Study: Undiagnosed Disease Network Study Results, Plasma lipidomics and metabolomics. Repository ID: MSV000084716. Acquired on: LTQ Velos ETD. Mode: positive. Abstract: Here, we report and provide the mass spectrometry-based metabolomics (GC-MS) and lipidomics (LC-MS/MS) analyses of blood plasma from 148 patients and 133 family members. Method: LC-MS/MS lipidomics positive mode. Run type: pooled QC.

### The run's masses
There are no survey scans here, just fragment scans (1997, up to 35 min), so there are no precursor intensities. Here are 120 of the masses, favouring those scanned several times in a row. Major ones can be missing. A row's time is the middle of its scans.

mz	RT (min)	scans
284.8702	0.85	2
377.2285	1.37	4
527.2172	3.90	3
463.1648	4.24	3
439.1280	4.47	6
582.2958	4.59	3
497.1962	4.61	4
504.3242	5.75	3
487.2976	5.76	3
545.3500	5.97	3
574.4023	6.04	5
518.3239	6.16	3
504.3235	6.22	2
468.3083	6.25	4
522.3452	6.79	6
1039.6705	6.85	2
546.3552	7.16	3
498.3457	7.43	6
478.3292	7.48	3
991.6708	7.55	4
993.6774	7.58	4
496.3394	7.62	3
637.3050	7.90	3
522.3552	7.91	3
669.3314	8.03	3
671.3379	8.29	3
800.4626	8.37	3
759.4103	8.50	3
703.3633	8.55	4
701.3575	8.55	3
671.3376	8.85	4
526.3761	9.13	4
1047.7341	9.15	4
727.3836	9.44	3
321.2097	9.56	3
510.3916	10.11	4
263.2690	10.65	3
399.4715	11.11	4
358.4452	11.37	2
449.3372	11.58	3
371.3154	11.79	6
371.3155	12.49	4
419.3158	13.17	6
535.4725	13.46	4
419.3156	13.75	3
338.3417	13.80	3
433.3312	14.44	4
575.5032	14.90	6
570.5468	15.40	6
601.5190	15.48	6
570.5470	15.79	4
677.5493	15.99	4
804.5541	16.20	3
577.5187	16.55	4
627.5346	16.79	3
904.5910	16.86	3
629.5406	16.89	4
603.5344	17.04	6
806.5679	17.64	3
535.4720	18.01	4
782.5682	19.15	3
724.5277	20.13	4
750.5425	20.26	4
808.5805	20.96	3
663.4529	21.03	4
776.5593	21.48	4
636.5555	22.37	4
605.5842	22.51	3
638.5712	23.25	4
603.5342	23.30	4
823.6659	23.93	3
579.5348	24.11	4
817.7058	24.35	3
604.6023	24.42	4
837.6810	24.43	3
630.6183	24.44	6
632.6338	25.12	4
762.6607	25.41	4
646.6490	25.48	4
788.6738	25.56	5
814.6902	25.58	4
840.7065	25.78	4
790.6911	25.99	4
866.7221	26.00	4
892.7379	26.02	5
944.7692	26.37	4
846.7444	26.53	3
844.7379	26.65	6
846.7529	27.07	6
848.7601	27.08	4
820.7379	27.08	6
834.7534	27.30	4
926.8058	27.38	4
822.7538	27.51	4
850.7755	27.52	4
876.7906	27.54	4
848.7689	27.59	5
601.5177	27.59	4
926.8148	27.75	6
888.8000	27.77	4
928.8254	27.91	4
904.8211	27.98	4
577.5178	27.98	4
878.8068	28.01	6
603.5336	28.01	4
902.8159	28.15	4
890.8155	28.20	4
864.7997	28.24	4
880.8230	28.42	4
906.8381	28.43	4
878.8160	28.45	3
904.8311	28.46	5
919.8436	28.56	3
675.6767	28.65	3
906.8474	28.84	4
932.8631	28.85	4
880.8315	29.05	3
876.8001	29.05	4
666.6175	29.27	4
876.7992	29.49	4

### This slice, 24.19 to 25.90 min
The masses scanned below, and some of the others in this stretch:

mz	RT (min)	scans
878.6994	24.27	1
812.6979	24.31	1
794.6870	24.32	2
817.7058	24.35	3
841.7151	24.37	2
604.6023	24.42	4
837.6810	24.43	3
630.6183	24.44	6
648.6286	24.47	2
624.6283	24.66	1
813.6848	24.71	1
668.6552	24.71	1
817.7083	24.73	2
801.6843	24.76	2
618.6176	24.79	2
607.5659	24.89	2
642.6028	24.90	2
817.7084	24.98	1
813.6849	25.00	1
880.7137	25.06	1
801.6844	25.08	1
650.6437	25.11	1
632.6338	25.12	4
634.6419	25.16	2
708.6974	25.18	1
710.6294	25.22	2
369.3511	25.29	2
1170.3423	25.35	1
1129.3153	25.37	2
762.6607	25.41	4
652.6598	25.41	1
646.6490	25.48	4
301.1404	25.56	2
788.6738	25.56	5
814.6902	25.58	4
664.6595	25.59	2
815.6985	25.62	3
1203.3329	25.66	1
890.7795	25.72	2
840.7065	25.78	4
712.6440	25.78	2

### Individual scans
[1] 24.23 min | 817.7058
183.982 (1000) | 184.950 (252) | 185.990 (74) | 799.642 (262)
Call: Tentative composition C47H96N2O6P+. What was isolated is the M+2 isotope of that ion.

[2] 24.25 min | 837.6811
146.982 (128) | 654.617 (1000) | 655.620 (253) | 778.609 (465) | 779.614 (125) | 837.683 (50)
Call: Ion C47H95N2NaO6P+, likely [M+Na]+ of C47H95N2O6P; structure open. Likely class: Sphingolipids.
Fragment ions:
837.683 = C47H95N2NaO6P+ precursor
778.609 = C44H86NNaO6P+ (loss of C3H9N)
146.982 = C2H5NaO4P+

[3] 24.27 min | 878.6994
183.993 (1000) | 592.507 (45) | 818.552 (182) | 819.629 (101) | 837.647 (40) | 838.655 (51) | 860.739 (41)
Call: Tentative composition C52H97NO7P+. A better scan would help confirm this.

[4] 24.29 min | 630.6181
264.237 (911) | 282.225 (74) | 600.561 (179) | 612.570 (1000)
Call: The ion is C42H80NO2+. A better scan would help confirm this. Some main peaks are unassigned, so the spectrum may be mixed.

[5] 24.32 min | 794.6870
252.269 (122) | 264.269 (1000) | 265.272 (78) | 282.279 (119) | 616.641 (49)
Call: Ion C48H92NO7+, likely [M+H-H2O]+ of C48H93NO8; structure open. Likely class: Sphingolipids.
Fragment ions:
616.641 = C42H82NO+ (loss of C6H10O6)
282.279 = C18H36NO+
264.269 = C18H34N+
252.269 = C17H34N+

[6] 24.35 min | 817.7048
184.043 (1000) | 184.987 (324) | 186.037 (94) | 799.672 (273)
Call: Tentative composition C47H96N2O6P+. What was isolated is the M+2 isotope of that ion.

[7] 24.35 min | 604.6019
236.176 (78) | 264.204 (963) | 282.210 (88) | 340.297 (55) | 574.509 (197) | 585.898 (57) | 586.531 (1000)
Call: Tentative composition C40H78NO2+. A better scan would help confirm this. Some main peaks are unassigned, so the spectrum may be mixed.

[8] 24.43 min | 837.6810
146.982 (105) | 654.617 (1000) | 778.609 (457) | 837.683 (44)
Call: Likely the lipid SM 42:1;O2 (C47H95N2O6P, [M+Na]+).
Fragment ions:
837.683 = C47H95N2NaO6P+ precursor
778.609 = C44H86NNaO6P+ (loss of C3H9N)
146.982 = C2H5NaO4P+

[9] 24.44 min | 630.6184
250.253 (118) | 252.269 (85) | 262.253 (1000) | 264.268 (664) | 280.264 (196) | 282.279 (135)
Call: Cer 42:2;O2, C42H81NO3, [M+H-H2O]+; ceramide by its class-specific fragments.
Fragment ions:
282.279 = C18H36NO+
280.264 = C18H34NO+
264.268 = C18H34N+
262.253 = C18H32N+
252.269 = C17H34N+
250.253 = C17H32N+

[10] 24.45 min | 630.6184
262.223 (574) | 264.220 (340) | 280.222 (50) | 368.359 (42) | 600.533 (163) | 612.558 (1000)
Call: Likely inorganic or metal-containing ion.

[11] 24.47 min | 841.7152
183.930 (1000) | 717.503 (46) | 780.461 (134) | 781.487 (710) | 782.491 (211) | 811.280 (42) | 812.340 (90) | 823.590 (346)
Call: The ion is C49H98N2O6P+. A better scan would help confirm this. Some main peaks are unassigned, so the spectrum may be mixed.

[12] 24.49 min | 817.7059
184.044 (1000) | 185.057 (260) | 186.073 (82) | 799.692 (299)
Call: Tentatively the lipid SM 42:1;O2 (C47H95N2O6P, [M+H]+). What was isolated is the M+2 isotope of that ion.

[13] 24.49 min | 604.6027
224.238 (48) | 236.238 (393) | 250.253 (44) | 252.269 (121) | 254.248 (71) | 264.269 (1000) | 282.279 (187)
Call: Cer 40:1;O2, C40H79NO3, [M+H-H2O]+; ceramide by its class-specific fragments.
Fragment ions:
282.279 = C18H36NO+
264.269 = C18H34N+
254.248 = C16H32NO+
252.269 = C17H34N+
250.253 = C17H32N+
236.238 = C16H30N+
224.238 = C15H30N+

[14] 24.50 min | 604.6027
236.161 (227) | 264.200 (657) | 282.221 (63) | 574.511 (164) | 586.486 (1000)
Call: The ion is C40H78NO2+. A better scan would help confirm this. Some main peaks are unassigned, so the spectrum may be mixed.

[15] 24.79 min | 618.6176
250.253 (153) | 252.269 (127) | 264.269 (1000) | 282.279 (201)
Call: [M+H-H2O]+ of Cer 18:1;O2/23:0, C41H81NO3 (rule-based lipid annotation). Double-bond positions are not determined.
Fragment ions:
282.279 = C18H36NO+
264.269 = C18H34N+
252.269 = C17H34N+
250.253 = C17H32N+

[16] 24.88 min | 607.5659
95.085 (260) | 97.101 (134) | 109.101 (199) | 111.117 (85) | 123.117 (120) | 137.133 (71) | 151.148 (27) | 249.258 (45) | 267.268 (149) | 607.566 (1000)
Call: The ion is C39H75O4+.
Fragment ions:
607.566 = C39H75O4+ precursor
267.268 = C18H35O+
249.258 = C18H33+
151.148 = C11H19+
137.133 = C10H17+
123.117 = C9H15+
111.117 = C8H15+
109.101 = C8H13+
97.101 = C7H13+
95.085 = C7H11+

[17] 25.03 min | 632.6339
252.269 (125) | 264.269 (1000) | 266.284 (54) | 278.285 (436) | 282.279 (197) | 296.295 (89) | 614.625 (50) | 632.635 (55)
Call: Cer 42:1;O2, C42H83NO3, [M+H-H2O]+; ceramide by its class-specific fragments.
Fragment ions:
632.635 = C42H82NO2+ precursor
614.625 = C42H80NO+ (loss of H2O)
296.295 = C19H38NO+
282.279 = C18H36NO+
278.285 = C19H36N+
266.284 = C18H36N+
264.269 = C18H34N+
252.269 = C17H34N+

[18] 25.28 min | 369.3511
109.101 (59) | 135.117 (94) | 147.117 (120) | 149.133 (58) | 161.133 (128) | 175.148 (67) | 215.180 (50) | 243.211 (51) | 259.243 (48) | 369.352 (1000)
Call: The ion is C27H45+. Likely class: Steroids and steroid derivatives.
Fragment ions:
369.352 = C27H45+ precursor
259.243 = C19H31+ (loss of C8H14)
243.211 = C18H27+ (loss of C9H18)
215.180 = C16H23+ (loss of C11H22)
175.148 = C13H19+ (loss of C14H26)
161.133 = C12H17+
149.133 = C11H17+
147.117 = C11H15+
135.117 = C10H15+
109.101 = C8H13+

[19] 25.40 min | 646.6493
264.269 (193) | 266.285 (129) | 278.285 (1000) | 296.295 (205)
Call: The ion is C43H84NO2+. Likely class: Sphingolipids.
Fragment ions:
296.295 = C19H38NO+
278.285 = C19H36N+
266.285 = C18H36N+
264.269 = C18H34N+

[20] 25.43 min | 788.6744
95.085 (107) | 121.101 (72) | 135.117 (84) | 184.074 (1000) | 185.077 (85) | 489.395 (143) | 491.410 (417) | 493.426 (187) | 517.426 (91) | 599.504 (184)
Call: Lipid: TG 46:4 (C49H86O6, [M+NH4]+).
Fragment ions:
599.504 = C39H67O4+ (loss of C10H23NO2)
517.426 = C33H57O4+
493.426 = C31H57O4+
491.410 = C31H55O4+
489.395 = C31H53O4+
135.117 = C10H15+
121.101 = C9H13+
95.085 = C7H11+

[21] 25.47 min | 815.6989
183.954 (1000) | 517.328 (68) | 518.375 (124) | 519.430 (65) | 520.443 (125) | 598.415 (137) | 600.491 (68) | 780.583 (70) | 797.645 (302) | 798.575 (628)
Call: Tentative composition C47H96N2O6P+. A better scan would help confirm this. Some main peaks are unassigned, so the spectrum may be mixed.

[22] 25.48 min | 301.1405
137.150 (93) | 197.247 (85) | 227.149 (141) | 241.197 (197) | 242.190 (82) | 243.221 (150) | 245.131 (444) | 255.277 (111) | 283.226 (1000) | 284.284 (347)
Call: Tentative composition C16H22NaO4+. Some main peaks are unassigned, so the spectrum may be mixed.

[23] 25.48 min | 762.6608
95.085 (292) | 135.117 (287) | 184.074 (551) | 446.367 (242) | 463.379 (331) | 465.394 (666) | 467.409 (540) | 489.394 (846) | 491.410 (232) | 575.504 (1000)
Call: Level 3: TG 44:3 | C47H84O6 | [M+NH4]+. Sum composition; the individual chains are not resolved.
Fragment ions:
575.504 = C37H67O4+ (loss of C10H21NO2)
491.410 = C31H55O4+
489.394 = C31H53O4+
467.409 = C29H55O4+
465.394 = C29H53O4+
463.379 = C29H51O4+
135.117 = C10H15+
95.085 = C7H11+

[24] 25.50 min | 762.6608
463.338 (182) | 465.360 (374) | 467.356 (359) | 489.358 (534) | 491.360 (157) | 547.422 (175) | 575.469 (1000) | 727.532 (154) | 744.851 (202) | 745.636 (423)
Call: The ion is C47H88NO6+. A better scan would help confirm this.

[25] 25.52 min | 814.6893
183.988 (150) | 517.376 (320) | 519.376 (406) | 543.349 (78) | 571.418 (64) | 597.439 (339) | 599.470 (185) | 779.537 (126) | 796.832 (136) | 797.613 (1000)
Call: Tentative composition C51H92NO6+. A better scan would help confirm this. Some main peaks are unassigned, so the spectrum may be mixed.

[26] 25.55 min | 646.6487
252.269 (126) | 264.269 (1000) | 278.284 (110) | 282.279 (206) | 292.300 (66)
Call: Level 3: Cer 18:1;O2/25:0 | C43H85NO3 | [M+H-H2O]+.
Fragment ions:
292.300 = C20H38N+
282.279 = C18H36NO+
278.284 = C19H36N+
264.269 = C18H34N+
252.269 = C17H34N+

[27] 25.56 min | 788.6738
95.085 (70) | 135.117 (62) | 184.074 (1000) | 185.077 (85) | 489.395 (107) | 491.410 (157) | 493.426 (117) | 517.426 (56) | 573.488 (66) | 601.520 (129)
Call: Fragments with one fitting formula: 135.117 C10H15+, 95.085 C7H11+.

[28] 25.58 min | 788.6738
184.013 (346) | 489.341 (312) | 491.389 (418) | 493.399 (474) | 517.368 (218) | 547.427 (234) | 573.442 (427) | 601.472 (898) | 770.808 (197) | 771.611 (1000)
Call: The ion is C49H90NO6+. A better scan would help confirm this. Some main peaks are unassigned, so the spectrum may be mixed.

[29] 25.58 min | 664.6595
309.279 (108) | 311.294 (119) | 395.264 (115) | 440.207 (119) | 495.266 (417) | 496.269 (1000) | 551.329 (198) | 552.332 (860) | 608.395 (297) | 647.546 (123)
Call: Tentative composition C43H86NO3+. Some main peaks are unassigned, so the spectrum may be mixed.

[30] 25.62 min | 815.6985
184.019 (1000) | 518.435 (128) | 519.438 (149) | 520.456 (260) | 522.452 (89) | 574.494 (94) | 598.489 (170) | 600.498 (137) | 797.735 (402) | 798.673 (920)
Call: Tentative composition C51H92NO6+. What was isolated is the M+1 isotope of that ion.

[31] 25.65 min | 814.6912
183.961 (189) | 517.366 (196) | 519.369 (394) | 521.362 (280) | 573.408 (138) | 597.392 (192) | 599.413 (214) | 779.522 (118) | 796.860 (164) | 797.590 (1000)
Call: Tentative composition C51H92NO6+. Some main peaks are unassigned, so the spectrum may be mixed.

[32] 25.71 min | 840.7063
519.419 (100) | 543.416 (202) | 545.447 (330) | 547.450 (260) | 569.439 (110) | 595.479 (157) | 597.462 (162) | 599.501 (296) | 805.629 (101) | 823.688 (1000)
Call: Tentative composition C53H94NO6+. A better scan would help confirm this.

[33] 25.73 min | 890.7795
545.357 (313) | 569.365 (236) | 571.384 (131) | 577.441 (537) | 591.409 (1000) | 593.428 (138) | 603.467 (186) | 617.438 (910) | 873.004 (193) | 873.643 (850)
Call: Tentative composition C55H104NO7+. A better scan would help confirm this. Some main peaks are unassigned, so the spectrum may be mixed.

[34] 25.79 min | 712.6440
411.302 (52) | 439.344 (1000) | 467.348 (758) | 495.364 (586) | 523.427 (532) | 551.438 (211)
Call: The ion is C43H86NO6+. A better scan would help confirm this. Some main peaks are unassigned, so the spectrum may be mixed.

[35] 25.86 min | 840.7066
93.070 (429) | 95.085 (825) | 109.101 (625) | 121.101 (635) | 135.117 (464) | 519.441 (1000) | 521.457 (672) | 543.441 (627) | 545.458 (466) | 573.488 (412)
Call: Lipid: TG 50:6 (C53H90O6, [M+NH4]+).
Fragment ions:
573.488 = C37H65O4+
545.458 = C35H61O4+
543.441 = C35H59O4+
521.457 = C33H61O4+
519.441 = C33H59O4+
135.117 = C10H15+
121.101 = C9H13+
109.101 = C8H13+
95.085 = C7H11+
93.070 = C7H9+

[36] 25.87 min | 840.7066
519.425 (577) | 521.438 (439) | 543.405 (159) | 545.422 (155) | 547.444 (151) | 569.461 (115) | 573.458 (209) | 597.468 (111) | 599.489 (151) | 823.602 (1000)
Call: Tentative composition C53H94NO6+.

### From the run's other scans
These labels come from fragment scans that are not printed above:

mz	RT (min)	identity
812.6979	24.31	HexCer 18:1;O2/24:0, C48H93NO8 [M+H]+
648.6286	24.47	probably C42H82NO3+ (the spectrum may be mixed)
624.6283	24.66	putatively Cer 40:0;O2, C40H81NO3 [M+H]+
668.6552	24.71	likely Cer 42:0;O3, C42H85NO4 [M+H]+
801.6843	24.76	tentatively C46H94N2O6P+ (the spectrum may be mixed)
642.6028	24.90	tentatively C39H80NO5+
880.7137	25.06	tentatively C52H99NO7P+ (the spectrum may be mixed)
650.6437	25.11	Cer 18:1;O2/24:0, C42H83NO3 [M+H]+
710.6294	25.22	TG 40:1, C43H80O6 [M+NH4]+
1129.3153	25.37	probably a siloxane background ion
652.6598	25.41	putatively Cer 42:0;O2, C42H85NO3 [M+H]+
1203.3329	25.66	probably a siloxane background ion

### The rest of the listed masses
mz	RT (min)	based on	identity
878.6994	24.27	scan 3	tentatively C52H97NO7P+
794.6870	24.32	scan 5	probably C48H93NO8 [M+H-H2O]+
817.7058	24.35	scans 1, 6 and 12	perhaps an isotope peak of C47H96N2O6P+
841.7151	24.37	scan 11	probably C49H98N2O6P+ (the spectrum may be mixed)
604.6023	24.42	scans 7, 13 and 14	Cer 40:1;O2, C40H79NO3 [M+H-H2O]+
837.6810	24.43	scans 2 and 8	likely SM 42:1;O2, C47H95N2O6P [M+Na]+
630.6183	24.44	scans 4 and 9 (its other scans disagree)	Cer 42:2;O2, C42H81NO3 [M+H-H2O]+
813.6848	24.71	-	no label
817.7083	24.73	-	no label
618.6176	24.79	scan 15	Cer 18:1;O2/23:0, C41H81NO3 [M+H-H2O]+
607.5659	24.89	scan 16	C39H75O4+
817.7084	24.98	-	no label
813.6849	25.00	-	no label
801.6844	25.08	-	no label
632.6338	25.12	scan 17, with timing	probably [M+H-H2O]+ of the molecule that gives 650.6437 (Cer 18:1;O2/24:0)
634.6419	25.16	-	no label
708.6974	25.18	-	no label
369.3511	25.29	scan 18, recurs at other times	C27H45+ (perhaps background, or a peak's tail)
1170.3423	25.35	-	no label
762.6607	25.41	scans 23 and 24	TG 44:3, C47H84O6 [M+NH4]+
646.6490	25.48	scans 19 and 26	Cer 18:1;O2/25:0, C43H85NO3 [M+H-H2O]+
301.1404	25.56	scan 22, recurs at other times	tentatively C16H22NaO4+ (the spectrum may be mixed) (perhaps background, or a peak's tail)
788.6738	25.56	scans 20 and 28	TG 46:4, C49H86O6 [M+NH4]+
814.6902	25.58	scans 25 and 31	tentatively C51H92NO6+ (the spectrum may be mixed)
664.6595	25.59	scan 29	tentatively C43H86NO3+ (the spectrum may be mixed)
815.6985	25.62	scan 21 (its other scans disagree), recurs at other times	tentatively C47H96N2O6P+ (the spectrum may be mixed) (perhaps background, or a peak's tail)
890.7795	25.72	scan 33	tentatively C55H104NO7+ (the spectrum may be mixed)
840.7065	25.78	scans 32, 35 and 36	TG 50:6, C53H90O6 [M+NH4]+
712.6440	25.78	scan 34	probably C43H86NO6+ (the spectrum may be mixed)

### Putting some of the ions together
- At 25.11 min, 2 masses probably come from one molecule, Cer 18:1;O2/24:0 (C42H83NO3): 650.6437 [M+H]+ and 632.6338 [M+H-H2O]+.